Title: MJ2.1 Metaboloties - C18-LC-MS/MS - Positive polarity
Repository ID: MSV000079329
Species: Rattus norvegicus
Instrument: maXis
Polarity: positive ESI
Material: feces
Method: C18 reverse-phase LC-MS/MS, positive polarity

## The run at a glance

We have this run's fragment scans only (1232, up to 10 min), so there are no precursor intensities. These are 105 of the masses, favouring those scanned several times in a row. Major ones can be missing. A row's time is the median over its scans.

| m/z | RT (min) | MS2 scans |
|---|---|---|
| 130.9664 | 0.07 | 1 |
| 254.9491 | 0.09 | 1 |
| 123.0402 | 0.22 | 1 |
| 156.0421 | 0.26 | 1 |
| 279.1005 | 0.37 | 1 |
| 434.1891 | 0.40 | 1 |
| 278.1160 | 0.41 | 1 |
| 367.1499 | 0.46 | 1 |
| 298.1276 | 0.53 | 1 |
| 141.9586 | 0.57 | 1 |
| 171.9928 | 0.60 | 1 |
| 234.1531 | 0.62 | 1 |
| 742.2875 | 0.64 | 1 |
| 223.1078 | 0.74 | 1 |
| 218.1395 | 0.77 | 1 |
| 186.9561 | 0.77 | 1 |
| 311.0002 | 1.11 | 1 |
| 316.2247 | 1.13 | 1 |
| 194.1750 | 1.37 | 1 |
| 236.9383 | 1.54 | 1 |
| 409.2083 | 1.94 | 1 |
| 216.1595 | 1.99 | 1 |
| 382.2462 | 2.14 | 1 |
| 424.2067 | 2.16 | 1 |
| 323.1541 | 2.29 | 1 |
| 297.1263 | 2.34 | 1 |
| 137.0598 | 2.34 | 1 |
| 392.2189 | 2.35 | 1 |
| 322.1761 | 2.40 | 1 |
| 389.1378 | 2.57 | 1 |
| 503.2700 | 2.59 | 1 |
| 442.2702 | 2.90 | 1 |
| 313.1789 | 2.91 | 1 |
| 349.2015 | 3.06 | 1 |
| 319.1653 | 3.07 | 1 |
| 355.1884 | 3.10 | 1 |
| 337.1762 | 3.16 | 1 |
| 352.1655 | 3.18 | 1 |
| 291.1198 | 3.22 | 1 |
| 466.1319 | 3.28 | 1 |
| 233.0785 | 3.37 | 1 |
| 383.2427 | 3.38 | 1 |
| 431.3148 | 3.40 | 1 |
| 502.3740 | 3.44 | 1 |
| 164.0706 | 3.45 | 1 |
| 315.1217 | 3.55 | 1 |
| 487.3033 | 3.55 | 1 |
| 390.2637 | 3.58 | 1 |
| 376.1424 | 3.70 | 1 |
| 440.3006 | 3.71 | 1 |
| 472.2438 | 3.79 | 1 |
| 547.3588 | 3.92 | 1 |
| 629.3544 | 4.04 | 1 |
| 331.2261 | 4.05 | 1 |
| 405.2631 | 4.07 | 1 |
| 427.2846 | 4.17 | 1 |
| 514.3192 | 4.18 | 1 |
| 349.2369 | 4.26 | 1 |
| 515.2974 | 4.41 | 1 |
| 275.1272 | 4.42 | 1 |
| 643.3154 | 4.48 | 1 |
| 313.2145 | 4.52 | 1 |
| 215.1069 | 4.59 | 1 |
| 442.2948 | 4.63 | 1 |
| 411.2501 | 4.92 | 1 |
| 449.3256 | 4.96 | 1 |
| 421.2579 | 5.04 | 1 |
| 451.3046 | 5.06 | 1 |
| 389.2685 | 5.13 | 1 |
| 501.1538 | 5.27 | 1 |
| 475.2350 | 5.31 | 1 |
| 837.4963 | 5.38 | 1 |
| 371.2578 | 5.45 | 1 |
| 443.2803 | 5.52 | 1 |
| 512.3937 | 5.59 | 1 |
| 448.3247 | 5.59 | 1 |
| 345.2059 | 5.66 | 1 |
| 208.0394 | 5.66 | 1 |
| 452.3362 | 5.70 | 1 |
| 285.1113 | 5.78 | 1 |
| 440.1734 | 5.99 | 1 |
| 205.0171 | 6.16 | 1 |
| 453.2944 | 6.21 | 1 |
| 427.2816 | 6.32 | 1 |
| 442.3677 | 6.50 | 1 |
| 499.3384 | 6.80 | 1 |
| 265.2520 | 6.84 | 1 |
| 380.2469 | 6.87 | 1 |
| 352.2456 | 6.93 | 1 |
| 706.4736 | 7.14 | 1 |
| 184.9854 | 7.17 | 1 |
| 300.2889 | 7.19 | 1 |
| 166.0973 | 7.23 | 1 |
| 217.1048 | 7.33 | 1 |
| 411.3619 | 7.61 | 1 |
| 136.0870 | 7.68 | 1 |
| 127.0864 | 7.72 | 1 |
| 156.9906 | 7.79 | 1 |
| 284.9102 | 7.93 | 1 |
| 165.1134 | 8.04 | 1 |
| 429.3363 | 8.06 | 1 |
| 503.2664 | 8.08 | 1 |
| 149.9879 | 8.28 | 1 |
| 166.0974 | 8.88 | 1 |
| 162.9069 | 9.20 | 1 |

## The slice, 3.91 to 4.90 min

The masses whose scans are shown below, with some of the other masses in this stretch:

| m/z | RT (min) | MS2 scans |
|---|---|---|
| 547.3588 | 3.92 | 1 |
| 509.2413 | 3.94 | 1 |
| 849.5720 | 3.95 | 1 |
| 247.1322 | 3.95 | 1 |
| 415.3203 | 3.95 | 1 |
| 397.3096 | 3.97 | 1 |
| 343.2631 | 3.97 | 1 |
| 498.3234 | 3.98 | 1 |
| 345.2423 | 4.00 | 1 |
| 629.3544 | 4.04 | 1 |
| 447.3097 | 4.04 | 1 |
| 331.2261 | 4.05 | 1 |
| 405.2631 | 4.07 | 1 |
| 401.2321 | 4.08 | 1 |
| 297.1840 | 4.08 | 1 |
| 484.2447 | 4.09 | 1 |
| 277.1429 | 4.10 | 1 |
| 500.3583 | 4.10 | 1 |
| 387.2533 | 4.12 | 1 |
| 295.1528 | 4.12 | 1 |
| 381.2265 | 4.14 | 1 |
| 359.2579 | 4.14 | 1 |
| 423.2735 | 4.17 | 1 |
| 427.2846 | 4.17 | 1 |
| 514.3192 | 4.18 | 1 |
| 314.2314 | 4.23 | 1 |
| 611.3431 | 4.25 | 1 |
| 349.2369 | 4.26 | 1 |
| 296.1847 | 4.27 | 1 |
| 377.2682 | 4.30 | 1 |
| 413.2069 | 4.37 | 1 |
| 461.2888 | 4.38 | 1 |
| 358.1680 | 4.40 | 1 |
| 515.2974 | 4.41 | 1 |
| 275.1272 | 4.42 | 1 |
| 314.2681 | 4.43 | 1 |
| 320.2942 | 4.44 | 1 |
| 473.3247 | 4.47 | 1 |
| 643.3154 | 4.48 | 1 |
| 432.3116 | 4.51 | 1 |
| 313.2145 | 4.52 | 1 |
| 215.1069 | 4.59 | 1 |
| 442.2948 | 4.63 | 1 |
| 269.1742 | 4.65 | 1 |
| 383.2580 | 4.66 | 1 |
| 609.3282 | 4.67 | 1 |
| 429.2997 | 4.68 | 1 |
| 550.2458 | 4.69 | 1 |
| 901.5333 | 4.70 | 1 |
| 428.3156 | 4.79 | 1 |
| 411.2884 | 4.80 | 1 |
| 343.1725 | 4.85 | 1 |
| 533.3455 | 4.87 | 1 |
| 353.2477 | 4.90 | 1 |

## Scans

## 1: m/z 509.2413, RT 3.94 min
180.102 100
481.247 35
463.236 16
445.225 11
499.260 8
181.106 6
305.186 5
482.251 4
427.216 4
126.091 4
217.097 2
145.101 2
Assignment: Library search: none. Formula: undetermined. Mass differences fit CO to 481.247, CH2O2 to 463.236, CH2O2 + H2O to 445.225.

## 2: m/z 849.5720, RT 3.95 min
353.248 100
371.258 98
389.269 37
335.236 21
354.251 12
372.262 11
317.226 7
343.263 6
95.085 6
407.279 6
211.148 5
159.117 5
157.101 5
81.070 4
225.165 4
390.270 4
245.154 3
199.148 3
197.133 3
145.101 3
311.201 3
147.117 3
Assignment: The ion is C48H81O12+. Confidence 1.00. Class: Steroids and steroid derivatives.
Annotated peaks:
m/z 407.279 C24H39O5+
m/z 389.269 C24H37O4+
m/z 371.258 C24H35O3+
m/z 353.248 C24H33O2+
m/z 343.263 C23H35O2+
m/z 335.236 C24H31O+
m/z 317.226 C24H29+
m/z 211.148 C16H19+
m/z 159.117 C12H15+
m/z 157.101 C12H13+
m/z 95.085 C7H11+

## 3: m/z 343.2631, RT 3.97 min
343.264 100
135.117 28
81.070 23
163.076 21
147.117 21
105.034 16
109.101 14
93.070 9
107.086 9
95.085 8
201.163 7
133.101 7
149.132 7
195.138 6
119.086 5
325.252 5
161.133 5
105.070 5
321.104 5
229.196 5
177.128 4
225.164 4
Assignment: The ion is C23H35O2+. Confidence 0.98. Class: Steroids and steroid derivatives.
Annotated peaks:
m/z 343.264 C23H35O2+ precursor
m/z 325.252 C23H33O+ (loss of H2O)
m/z 229.196 C17H25+ (loss of C6H10O2)
m/z 225.164 C17H21+ (loss of C6H14O2)
m/z 201.163 C15H21+ (loss of C8H14O2)
m/z 195.138 C12H19O2+ (loss of C11H16)
m/z 177.128 C12H17O+ (loss of C11H18O)
m/z 163.076 C10H11O2+ (loss of C13H24)
m/z 161.133 C12H17+ (loss of C11H18O2)
m/z 149.132 C11H17+ (loss of C12H18O2)
m/z 147.117 C11H15+ (loss of C12H20O2)
m/z 135.117 C10H15+
m/z 133.101 C10H13+
m/z 119.086 C9H11+
m/z 109.101 C8H13+
m/z 107.086 C8H11+
m/z 105.070 C8H9+
m/z 105.034 C7H5O+
m/z 95.085 C7H11+
m/z 93.070 C7H9+
m/z 81.070 C6H9+

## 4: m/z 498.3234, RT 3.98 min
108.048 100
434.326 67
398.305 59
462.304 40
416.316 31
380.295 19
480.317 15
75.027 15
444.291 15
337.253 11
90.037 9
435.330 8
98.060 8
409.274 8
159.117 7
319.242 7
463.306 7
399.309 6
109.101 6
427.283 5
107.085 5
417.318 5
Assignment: C27H48NO5S+; most likely C27H47NO5S as [M+H]+. No structure assigned. Confidence 0.95. Class: Steroids and steroid derivatives.
Annotated peaks:
m/z 462.304 C27H44NO3S+ (loss of 2 H2O)
m/z 434.326 C26H44NO4+ (loss of CH4OS)
m/z 416.316 C26H42NO3+
m/z 398.305 C26H40NO2+
m/z 380.295 C26H38NO+
m/z 337.253 C24H33O+
m/z 319.242 C24H31+
m/z 159.117 C12H15+
m/z 109.101 C8H13+
m/z 108.048 C3H10NOS+
m/z 107.085 C8H11+
m/z 98.060 C5H8NO+
m/z 90.037 C3H8NS+
m/z 75.027 C3H7S+
Chance of each structure for C27H47NO5S [M+H]+:
0.19 CC(CCC(=O)NCCS(C)=O)C1CCC2C3C(O)CC4CC(O)CCC4(C)C3CC(O)C12C
0.11 CC(CCC(=O)NCCS(C)=O)C1CCC2C3C(O)C(O)C4CC(O)CCC4(C)C3CCC12C (in silico)
0.70 not listed

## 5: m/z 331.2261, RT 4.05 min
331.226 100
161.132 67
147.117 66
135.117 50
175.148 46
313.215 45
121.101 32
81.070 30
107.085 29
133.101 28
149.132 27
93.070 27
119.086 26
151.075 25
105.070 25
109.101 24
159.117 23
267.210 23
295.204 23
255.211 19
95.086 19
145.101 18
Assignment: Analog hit: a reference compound | CC1CCC2(C)C(CO)=CCCC2C1(C)CCC(=CC(=O)O)CO | [M+H-H2O]+ | delta +12.0000 | +C. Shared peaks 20, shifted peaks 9. That gives C21H31O3+. Treat the relationship as a lead only.
Annotated peaks:
m/z 331.226 C21H31O3+ precursor
m/z 313.215 C21H29O2+ (loss of H2O)
m/z 267.210 C20H27+ (loss of CH2O2 + H2O)
m/z 255.211 C19H27+ (loss of C2H4O3)
m/z 175.148 C13H19+ (loss of C8H12O3)
m/z 161.132 C12H17+ (loss of C9H14O3)
m/z 159.117 C12H15+ (loss of C9H16O3)
m/z 151.075 C9H11O2+ (loss of C12H20O)
m/z 149.132 C11H17+ (loss of C10H14O3)
m/z 147.117 C11H15+ (loss of C10H16O3)
m/z 145.101 C11H13+ (loss of C10H18O3)
m/z 135.117 C10H15+ (loss of C11H16O3)
m/z 133.101 C10H13+ (loss of C11H18O3)
m/z 121.101 C9H13+
m/z 119.086 C9H11+
m/z 109.101 C8H13+
m/z 107.085 C8H11+
m/z 105.070 C8H9+
m/z 95.086 C7H11+
m/z 93.070 C7H9+
m/z 81.070 C6H9+

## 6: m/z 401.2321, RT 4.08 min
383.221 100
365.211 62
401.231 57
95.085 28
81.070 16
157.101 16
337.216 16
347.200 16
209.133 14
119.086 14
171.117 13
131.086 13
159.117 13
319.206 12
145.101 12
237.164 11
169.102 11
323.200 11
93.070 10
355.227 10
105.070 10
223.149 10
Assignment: The ion is C24H33O5+. Confidence 0.99.
Annotated peaks:
m/z 401.231 C24H33O5+ precursor
m/z 383.221 C24H31O4+ (loss of H2O)
m/z 365.211 C24H29O3+ (loss of 2 H2O)
m/z 355.227 C23H31O3+ (loss of CH2O2)
m/z 347.200 C24H27O2+ (loss of 3 H2O)
m/z 337.216 C23H29O2+ (loss of CH2O2 + H2O)
m/z 323.200 C22H27O2+ (loss of C2H6O3)
m/z 319.206 C23H27O+
m/z 237.164 C18H21+ (loss of C6H12O5)
m/z 223.149 C17H19+ (loss of C7H14O5)
m/z 209.133 C16H17+ (loss of C8H16O5)
m/z 171.117 C13H15+
m/z 169.102 C13H13+
m/z 159.117 C12H15+
m/z 157.101 C12H13+
m/z 145.101 C11H13+
m/z 131.086 C10H11+
m/z 119.086 C9H11+
m/z 105.070 C8H9+
m/z 95.085 C7H11+
m/z 93.070 C7H9+
m/z 81.070 C6H9+

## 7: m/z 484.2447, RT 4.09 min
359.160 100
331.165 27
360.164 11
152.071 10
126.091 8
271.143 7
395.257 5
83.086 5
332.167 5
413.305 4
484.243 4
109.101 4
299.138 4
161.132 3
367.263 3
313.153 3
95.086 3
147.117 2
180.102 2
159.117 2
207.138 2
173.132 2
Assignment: The ion is C26H34N3O6+. Confidence 0.98. Class: Tetrapyrroles and derivatives.
Annotated peaks:
m/z 484.243 C26H34N3O6+ precursor
m/z 359.160 C19H23N2O5+ (loss of C7H11NO)
m/z 331.165 C18H23N2O4+ (loss of C8H11NO2)
m/z 271.143 C16H19N2O2+
m/z 152.071 C8H10NO2+
m/z 126.091 C7H12NO+
m/z 83.086 C6H11+

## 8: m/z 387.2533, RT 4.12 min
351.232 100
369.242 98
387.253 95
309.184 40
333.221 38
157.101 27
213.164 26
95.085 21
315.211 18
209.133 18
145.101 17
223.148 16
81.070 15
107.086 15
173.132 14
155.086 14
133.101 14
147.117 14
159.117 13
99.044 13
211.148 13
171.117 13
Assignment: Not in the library, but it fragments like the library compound (CC(CCC(=O)O)C1CCC2C3C(=O)CC4CC(=O)CCC4(C)C3CCC12C) offset by -2.0157 = -H2. 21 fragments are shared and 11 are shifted. So [M+H]+ of C24H34O4. The scaffold is a hypothesis.
Annotated peaks:
m/z 387.253 C24H35O4+ precursor
m/z 315.211 C24H27+
m/z 223.148 C17H19+ (loss of C7H16O4)
m/z 213.164 C16H21+ (loss of C8H14O4)
m/z 211.148 C16H19+ (loss of C8H16O4)
m/z 209.133 C16H17+ (loss of C8H18O4)
m/z 173.132 C13H17+
m/z 171.117 C13H15+
m/z 159.117 C12H15+
m/z 157.101 C12H13+
m/z 155.086 C12H11+
m/z 147.117 C11H15+
m/z 145.101 C11H13+
m/z 133.101 C10H13+
m/z 107.086 C8H11+
m/z 95.085 C7H11+
m/z 81.070 C6H9+

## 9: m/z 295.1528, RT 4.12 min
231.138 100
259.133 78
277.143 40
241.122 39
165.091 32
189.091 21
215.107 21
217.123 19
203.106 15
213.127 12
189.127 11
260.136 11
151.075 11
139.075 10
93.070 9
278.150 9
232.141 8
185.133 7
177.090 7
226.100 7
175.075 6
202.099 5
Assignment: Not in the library, but it fragments like Scalesin (C=C1C(=O)OC2C1CCC(=C)C1CCC(O)(CO)C12) offset by +30.0106 = +CH2O. (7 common, 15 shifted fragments) Likely C16H22O5, observed as [M+H]+. Treat the relationship as a lead only.
Annotated peaks:
m/z 277.143 C16H21O4+ (loss of H2O)
m/z 259.133 C16H19O3+ (loss of 2 H2O)
m/z 241.122 C16H17O2+ (loss of 3 H2O)
m/z 231.138 C15H19O2+ (loss of CH2O2 + H2O)
m/z 217.123 C14H17O2+ (loss of C2H6O3)
m/z 215.107 C14H15O2+
m/z 213.127 C15H17O+
m/z 203.106 C13H15O2+ (loss of C3H8O3)
m/z 189.127 C13H17O+ (loss of C3H6O4)
m/z 189.091 C12H13O2+ (loss of C4H10O3)
m/z 151.075 C9H11O2+ (loss of C7H12O3)

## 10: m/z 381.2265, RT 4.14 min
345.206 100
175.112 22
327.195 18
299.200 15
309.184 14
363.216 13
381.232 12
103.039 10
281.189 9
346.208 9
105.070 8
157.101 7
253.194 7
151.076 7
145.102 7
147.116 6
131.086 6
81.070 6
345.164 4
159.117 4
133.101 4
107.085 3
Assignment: Best ion formula, uncertain: C21H33O6+. Confidence 0.78. Class: Steroids and steroid derivatives.
Annotated peaks:
m/z 363.216 C21H31O5+ (loss of H2O)
m/z 345.206 C21H29O4+ (loss of 2 H2O)
m/z 327.195 C21H27O3+ (loss of 3 H2O)
m/z 309.184 C21H25O2+
m/z 299.200 C20H27O2+
m/z 281.189 C20H25O+
m/z 253.194 C19H25+
m/z 175.112 C12H15O+
m/z 157.101 C12H13+
m/z 151.076 C9H11O2+
m/z 147.116 C11H15+
m/z 145.102 C11H13+
m/z 131.086 C10H11+
m/z 105.070 C8H9+
m/z 103.039 C4H7O3+
m/z 81.070 C6H9+

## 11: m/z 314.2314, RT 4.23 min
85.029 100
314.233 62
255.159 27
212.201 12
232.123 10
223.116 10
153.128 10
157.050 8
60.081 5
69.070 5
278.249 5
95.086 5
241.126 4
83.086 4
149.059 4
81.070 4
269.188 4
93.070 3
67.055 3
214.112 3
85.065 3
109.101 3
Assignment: Fragments are those of a acylcarnitine. Mass fits CAR 10:1, C17H31NO4, as [M+H]+.
Annotated peaks:
m/z 314.233 C17H32NO4+ precursor
m/z 255.159 C14H23O4+ (loss of C3H9N)
m/z 212.201 C13H26NO+ (loss of C4H6O3)
m/z 157.050 C7H9O4+ (loss of C10H23N)
m/z 153.128 C10H17O+ (loss of C7H15NO3)
m/z 149.059 C9H9O2+
m/z 95.086 C7H11+
m/z 85.029 C4H5O2+
m/z 83.086 C6H11+
m/z 81.070 C6H9+
m/z 69.070 C5H9+
m/z 60.081 C3H10N+

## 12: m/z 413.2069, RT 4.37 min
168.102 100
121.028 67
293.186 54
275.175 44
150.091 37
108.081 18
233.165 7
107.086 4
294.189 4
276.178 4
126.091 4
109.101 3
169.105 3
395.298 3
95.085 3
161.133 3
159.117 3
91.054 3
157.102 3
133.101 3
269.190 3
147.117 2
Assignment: The ion is C23H29N2O5+. Confidence 0.97.
Annotated peaks:
m/z 293.186 C16H25N2O3+ (loss of C7H4O2)
m/z 275.175 C16H23N2O2+ (loss of C7H6O3)
m/z 233.165 C14H21N2O+ (loss of C9H8O4)
m/z 168.102 C9H14NO2+
m/z 150.091 C9H12NO+
m/z 121.028 C7H5O2+
m/z 108.081 C7H10N+
m/z 107.086 C8H11+

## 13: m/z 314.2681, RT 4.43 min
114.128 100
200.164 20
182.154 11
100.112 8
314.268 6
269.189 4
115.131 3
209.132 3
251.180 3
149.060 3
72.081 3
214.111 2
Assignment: The ion is C18H36NO3+. Confidence 0.99.
Annotated peaks:
m/z 314.268 C18H36NO3+ precursor
m/z 200.164 C11H22NO2+ (loss of C7H14O)
m/z 182.154 C11H20NO+ (loss of C7H16O2)
m/z 114.128 C7H16N+
m/z 100.112 C6H14N+

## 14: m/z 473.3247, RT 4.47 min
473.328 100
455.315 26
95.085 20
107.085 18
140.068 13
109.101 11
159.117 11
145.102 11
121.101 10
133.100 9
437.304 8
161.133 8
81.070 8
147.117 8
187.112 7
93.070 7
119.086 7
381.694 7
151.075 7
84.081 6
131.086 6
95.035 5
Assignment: The ion is best explained as C29H45O5+.
Annotated peaks:
m/z 473.328 C29H45O5+ precursor
m/z 455.315 C29H43O4+ (loss of H2O)
m/z 437.304 C29H41O3+ (loss of 2 H2O)
m/z 187.112 C13H15O+
m/z 161.133 C12H17+
m/z 159.117 C12H15+
m/z 151.075 C9H11O2+
m/z 147.117 C11H15+
m/z 145.102 C11H13+
m/z 133.100 C10H13+
m/z 131.086 C10H11+
m/z 121.101 C9H13+
m/z 119.086 C9H11+
m/z 109.101 C8H13+
m/z 107.085 C8H11+
m/z 95.085 C7H11+
m/z 93.070 C7H9+
m/z 81.070 C6H9+

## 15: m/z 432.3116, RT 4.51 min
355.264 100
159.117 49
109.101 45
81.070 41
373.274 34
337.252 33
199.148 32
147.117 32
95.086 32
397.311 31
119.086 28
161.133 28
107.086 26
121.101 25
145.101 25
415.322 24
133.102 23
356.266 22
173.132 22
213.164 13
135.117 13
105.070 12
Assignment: The ion is C26H42NO4+. Confidence 0.97. Class: Steroids and steroid derivatives.
Annotated peaks:
m/z 373.274 C24H37O3+ (loss of C2H5NO)
m/z 355.264 C24H35O2+ (loss of C2H7NO2)
m/z 337.252 C24H33O+
m/z 213.164 C16H21+
m/z 199.148 C15H19+
m/z 173.132 C13H17+
m/z 161.133 C12H17+
m/z 159.117 C12H15+
m/z 147.117 C11H15+
m/z 145.101 C11H13+
m/z 135.117 C10H15+
m/z 133.102 C10H13+
m/z 121.101 C9H13+
m/z 119.086 C9H11+
m/z 109.101 C8H13+
m/z 107.086 C8H11+
m/z 105.070 C8H9+
m/z 95.086 C7H11+
m/z 81.070 C6H9+

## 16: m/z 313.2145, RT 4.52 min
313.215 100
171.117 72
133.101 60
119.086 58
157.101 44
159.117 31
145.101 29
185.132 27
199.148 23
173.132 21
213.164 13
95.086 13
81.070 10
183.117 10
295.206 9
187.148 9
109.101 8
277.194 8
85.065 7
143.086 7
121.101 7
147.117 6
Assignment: Best ion formula, uncertain: C21H29O2+. Confidence 0.81.
Annotated peaks:
m/z 313.215 C21H29O2+ precursor
m/z 295.206 C21H27O+ (loss of H2O)
m/z 277.194 C21H25+ (loss of 2 H2O)
m/z 213.164 C16H21+ (loss of C5H8O2)
m/z 199.148 C15H19+ (loss of C6H10O2)
m/z 187.148 C14H19+ (loss of C7H10O2)
m/z 185.132 C14H17+ (loss of C7H12O2)
m/z 183.117 C14H15+ (loss of C7H14O2)
m/z 173.132 C13H17+ (loss of C8H12O2)
m/z 171.117 C13H15+ (loss of C8H14O2)
m/z 159.117 C12H15+ (loss of C9H14O2)
m/z 157.101 C12H13+ (loss of C9H16O2)
m/z 147.117 C11H15+ (loss of C10H14O2)
m/z 145.101 C11H13+ (loss of C10H16O2)
m/z 143.086 C11H11+ (loss of C10H18O2)
m/z 133.101 C10H13+ (loss of C11H16O2)
m/z 121.101 C9H13+ (loss of C12H16O2)
m/z 119.086 C9H11+ (loss of C12H18O2)
m/z 109.101 C8H13+
m/z 95.086 C7H11+
m/z 85.065 C5H9O+
m/z 81.070 C6H9+

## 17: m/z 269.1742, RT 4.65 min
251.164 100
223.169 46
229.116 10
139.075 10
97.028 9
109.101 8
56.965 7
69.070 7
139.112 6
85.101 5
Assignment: C15H25O4+; most likely C15H24O4 as [M+H]+. No structure assigned. Confidence 0.95.
Annotated peaks:
m/z 251.164 C15H23O3+ (loss of H2O)
m/z 223.169 C14H23O2+ (loss of CH2O2)
m/z 139.112 C9H15O+ (loss of C6H10O3)
m/z 139.075 C8H11O2+ (loss of C7H14O2)
m/z 109.101 C8H13+ (loss of C7H12O4)
m/z 97.028 C5H5O2+ (loss of C10H20O2)
m/z 85.101 C6H13+ (loss of C9H12O4)
m/z 69.070 C5H9+

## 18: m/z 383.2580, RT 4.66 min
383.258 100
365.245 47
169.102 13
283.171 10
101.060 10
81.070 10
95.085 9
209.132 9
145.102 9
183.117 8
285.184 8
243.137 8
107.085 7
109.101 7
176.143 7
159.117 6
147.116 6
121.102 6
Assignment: The ion is C25H35O3+. Confidence 0.99. Class: Steroids and steroid derivatives.
Annotated peaks:
m/z 383.258 C25H35O3+ precursor
m/z 285.184 C19H25O2+ (loss of C6H10O)
m/z 243.137 C16H19O2+ (loss of C9H16O)
m/z 209.132 C16H17+ (loss of C9H18O3)
m/z 183.117 C14H15+
m/z 169.102 C13H13+
m/z 159.117 C12H15+
m/z 147.116 C11H15+
m/z 145.102 C11H13+
m/z 121.102 C9H13+
m/z 109.101 C8H13+
m/z 107.085 C8H11+
m/z 101.060 C5H9O2+
m/z 95.085 C7H11+
m/z 81.070 C6H9+

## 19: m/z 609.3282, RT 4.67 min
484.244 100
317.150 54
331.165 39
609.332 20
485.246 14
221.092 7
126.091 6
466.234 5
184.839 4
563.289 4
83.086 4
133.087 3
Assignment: C33H45N4O7+; most likely C33H44N4O7 as [M+H]+. No structure assigned. Confidence 0.97. Class: Tetrapyrroles and derivatives.
Annotated peaks:
m/z 609.332 C33H45N4O7+ precursor
m/z 484.244 C26H34N3O6+ (loss of C7H11NO)
m/z 466.234 C26H32N3O5+ (loss of C7H13NO2)
m/z 331.165 C18H23N2O4+
m/z 317.150 C17H21N2O4+
m/z 221.092 C11H13N2O3+
m/z 126.091 C7H12NO+

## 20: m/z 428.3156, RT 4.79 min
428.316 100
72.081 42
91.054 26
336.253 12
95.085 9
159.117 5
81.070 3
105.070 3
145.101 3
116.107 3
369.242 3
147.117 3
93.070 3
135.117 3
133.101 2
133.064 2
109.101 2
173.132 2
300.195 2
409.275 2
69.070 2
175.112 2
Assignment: The ion is C27H42NO3+. Confidence 1.00.
Annotated peaks:
m/z 428.316 C27H42NO3+ precursor
m/z 369.242 C24H33O3+ (loss of C3H9N)
m/z 336.253 C20H34NO3+ (loss of C7H8)
m/z 300.195 C19H26NO2+ (loss of C8H16O)
m/z 175.112 C12H15O+
m/z 173.132 C13H17+
m/z 159.117 C12H15+
m/z 147.117 C11H15+
m/z 145.101 C11H13+
m/z 135.117 C10H15+
m/z 133.101 C10H13+
m/z 133.064 C9H9O+
m/z 116.107 C6H14NO+
m/z 109.101 C8H13+
m/z 105.070 C8H9+
m/z 95.085 C7H11+
m/z 93.070 C7H9+
m/z 91.054 C7H7+
m/z 81.070 C6H9+
m/z 72.081 C4H10N+
m/z 69.070 C5H9+

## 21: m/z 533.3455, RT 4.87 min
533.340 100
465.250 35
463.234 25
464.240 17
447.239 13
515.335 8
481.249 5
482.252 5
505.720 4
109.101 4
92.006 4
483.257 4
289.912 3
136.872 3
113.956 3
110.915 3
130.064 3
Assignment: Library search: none. Formula: undetermined. Mass differences fit H2O to 515.335. Low-mass fragments fit 109.101 C8H13+.

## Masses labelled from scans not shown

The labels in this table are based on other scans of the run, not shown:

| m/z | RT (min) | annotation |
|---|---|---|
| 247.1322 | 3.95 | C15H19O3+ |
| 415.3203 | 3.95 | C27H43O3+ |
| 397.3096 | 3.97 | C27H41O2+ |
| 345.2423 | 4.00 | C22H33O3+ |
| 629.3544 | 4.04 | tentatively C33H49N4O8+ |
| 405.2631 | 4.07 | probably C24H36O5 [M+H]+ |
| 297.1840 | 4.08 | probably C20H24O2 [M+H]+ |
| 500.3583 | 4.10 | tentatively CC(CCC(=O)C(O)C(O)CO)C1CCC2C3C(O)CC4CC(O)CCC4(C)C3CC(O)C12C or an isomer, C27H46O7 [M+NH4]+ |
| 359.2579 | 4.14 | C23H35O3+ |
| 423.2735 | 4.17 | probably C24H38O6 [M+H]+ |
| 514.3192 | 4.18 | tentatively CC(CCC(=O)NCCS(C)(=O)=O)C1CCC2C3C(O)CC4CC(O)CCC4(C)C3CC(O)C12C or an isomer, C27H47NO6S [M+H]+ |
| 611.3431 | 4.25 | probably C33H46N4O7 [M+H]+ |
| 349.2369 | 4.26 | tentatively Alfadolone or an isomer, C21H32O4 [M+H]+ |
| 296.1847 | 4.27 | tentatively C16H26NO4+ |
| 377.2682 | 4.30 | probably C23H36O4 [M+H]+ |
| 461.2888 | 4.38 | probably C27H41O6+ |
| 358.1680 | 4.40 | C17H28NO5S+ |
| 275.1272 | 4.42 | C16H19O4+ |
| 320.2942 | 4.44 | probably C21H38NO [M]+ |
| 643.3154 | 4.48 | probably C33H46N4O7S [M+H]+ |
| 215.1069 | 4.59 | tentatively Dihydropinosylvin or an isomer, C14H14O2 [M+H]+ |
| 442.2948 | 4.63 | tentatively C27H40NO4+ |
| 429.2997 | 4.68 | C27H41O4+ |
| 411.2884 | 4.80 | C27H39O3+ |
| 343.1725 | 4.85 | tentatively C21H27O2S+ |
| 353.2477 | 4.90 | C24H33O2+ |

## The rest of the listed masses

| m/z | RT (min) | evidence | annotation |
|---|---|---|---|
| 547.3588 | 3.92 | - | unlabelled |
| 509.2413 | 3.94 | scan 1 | unlabelled |
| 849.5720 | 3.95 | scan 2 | C48H81O12+ |
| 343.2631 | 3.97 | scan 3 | C23H35O2+ |
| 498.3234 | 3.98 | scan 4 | probably C27H47NO5S [M+H]+ |
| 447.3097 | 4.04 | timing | probably [M+H-2H2O]+ of the molecule that gives 500.3583 (C27H46O7) |
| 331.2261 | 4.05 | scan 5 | C21H31O3+ |
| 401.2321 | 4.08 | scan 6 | C24H33O5+ |
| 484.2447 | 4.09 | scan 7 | C26H34N3O6+ |
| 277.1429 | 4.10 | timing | probably [M+H-H2O]+ of the molecule that gives 295.1528 (C16H22O5) |
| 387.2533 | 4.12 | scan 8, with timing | probably [M+H-H2O]+ of the molecule that gives 405.2631 (C24H36O5) |
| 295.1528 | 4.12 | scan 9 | probably C16H22O5 [M+H]+ |
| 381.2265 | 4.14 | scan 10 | tentatively C21H33O6+ |
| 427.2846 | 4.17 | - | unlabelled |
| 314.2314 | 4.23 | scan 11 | CAR 10:1, C17H31NO4 [M+H]+ |
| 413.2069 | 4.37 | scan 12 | C23H29N2O5+ |
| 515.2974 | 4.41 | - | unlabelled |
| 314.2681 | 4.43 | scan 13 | C18H36NO3+ |
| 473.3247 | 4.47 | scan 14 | C29H45O5+ |
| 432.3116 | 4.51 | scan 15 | C26H42NO4+ |
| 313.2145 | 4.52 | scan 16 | tentatively C21H29O2+ |
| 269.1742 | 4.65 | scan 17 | probably C15H24O4 [M+H]+ |
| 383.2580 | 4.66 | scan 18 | C25H35O3+ |
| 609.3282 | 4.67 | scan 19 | probably C33H44N4O7 [M+H]+ |
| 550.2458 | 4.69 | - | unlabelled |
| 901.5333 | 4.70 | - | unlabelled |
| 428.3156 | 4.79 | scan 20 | C27H42NO3+ |
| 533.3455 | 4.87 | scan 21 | unlabelled |

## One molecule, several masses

- At 4.07 min, 2 masses probably come from one molecule, C24H36O5: 405.2631 [M+H]+ and 387.2533 [M+H-H2O]+.
- At 4.10 min, 2 masses probably come from one molecule, tentatively CC(CCC(=O)C(O)C(O)CO)C1CCC2C3C(O)CC4CC(O)CCC4(C)C3CC(O)C12C or an isomer (C27H46O7): 500.3583 [M+NH4]+ and 447.3097 [M+H-2H2O]+.
- At 4.12 min, 2 masses probably come from one molecule, C16H22O5: 295.1528 [M+H]+ and 277.1429 [M+H-H2O]+.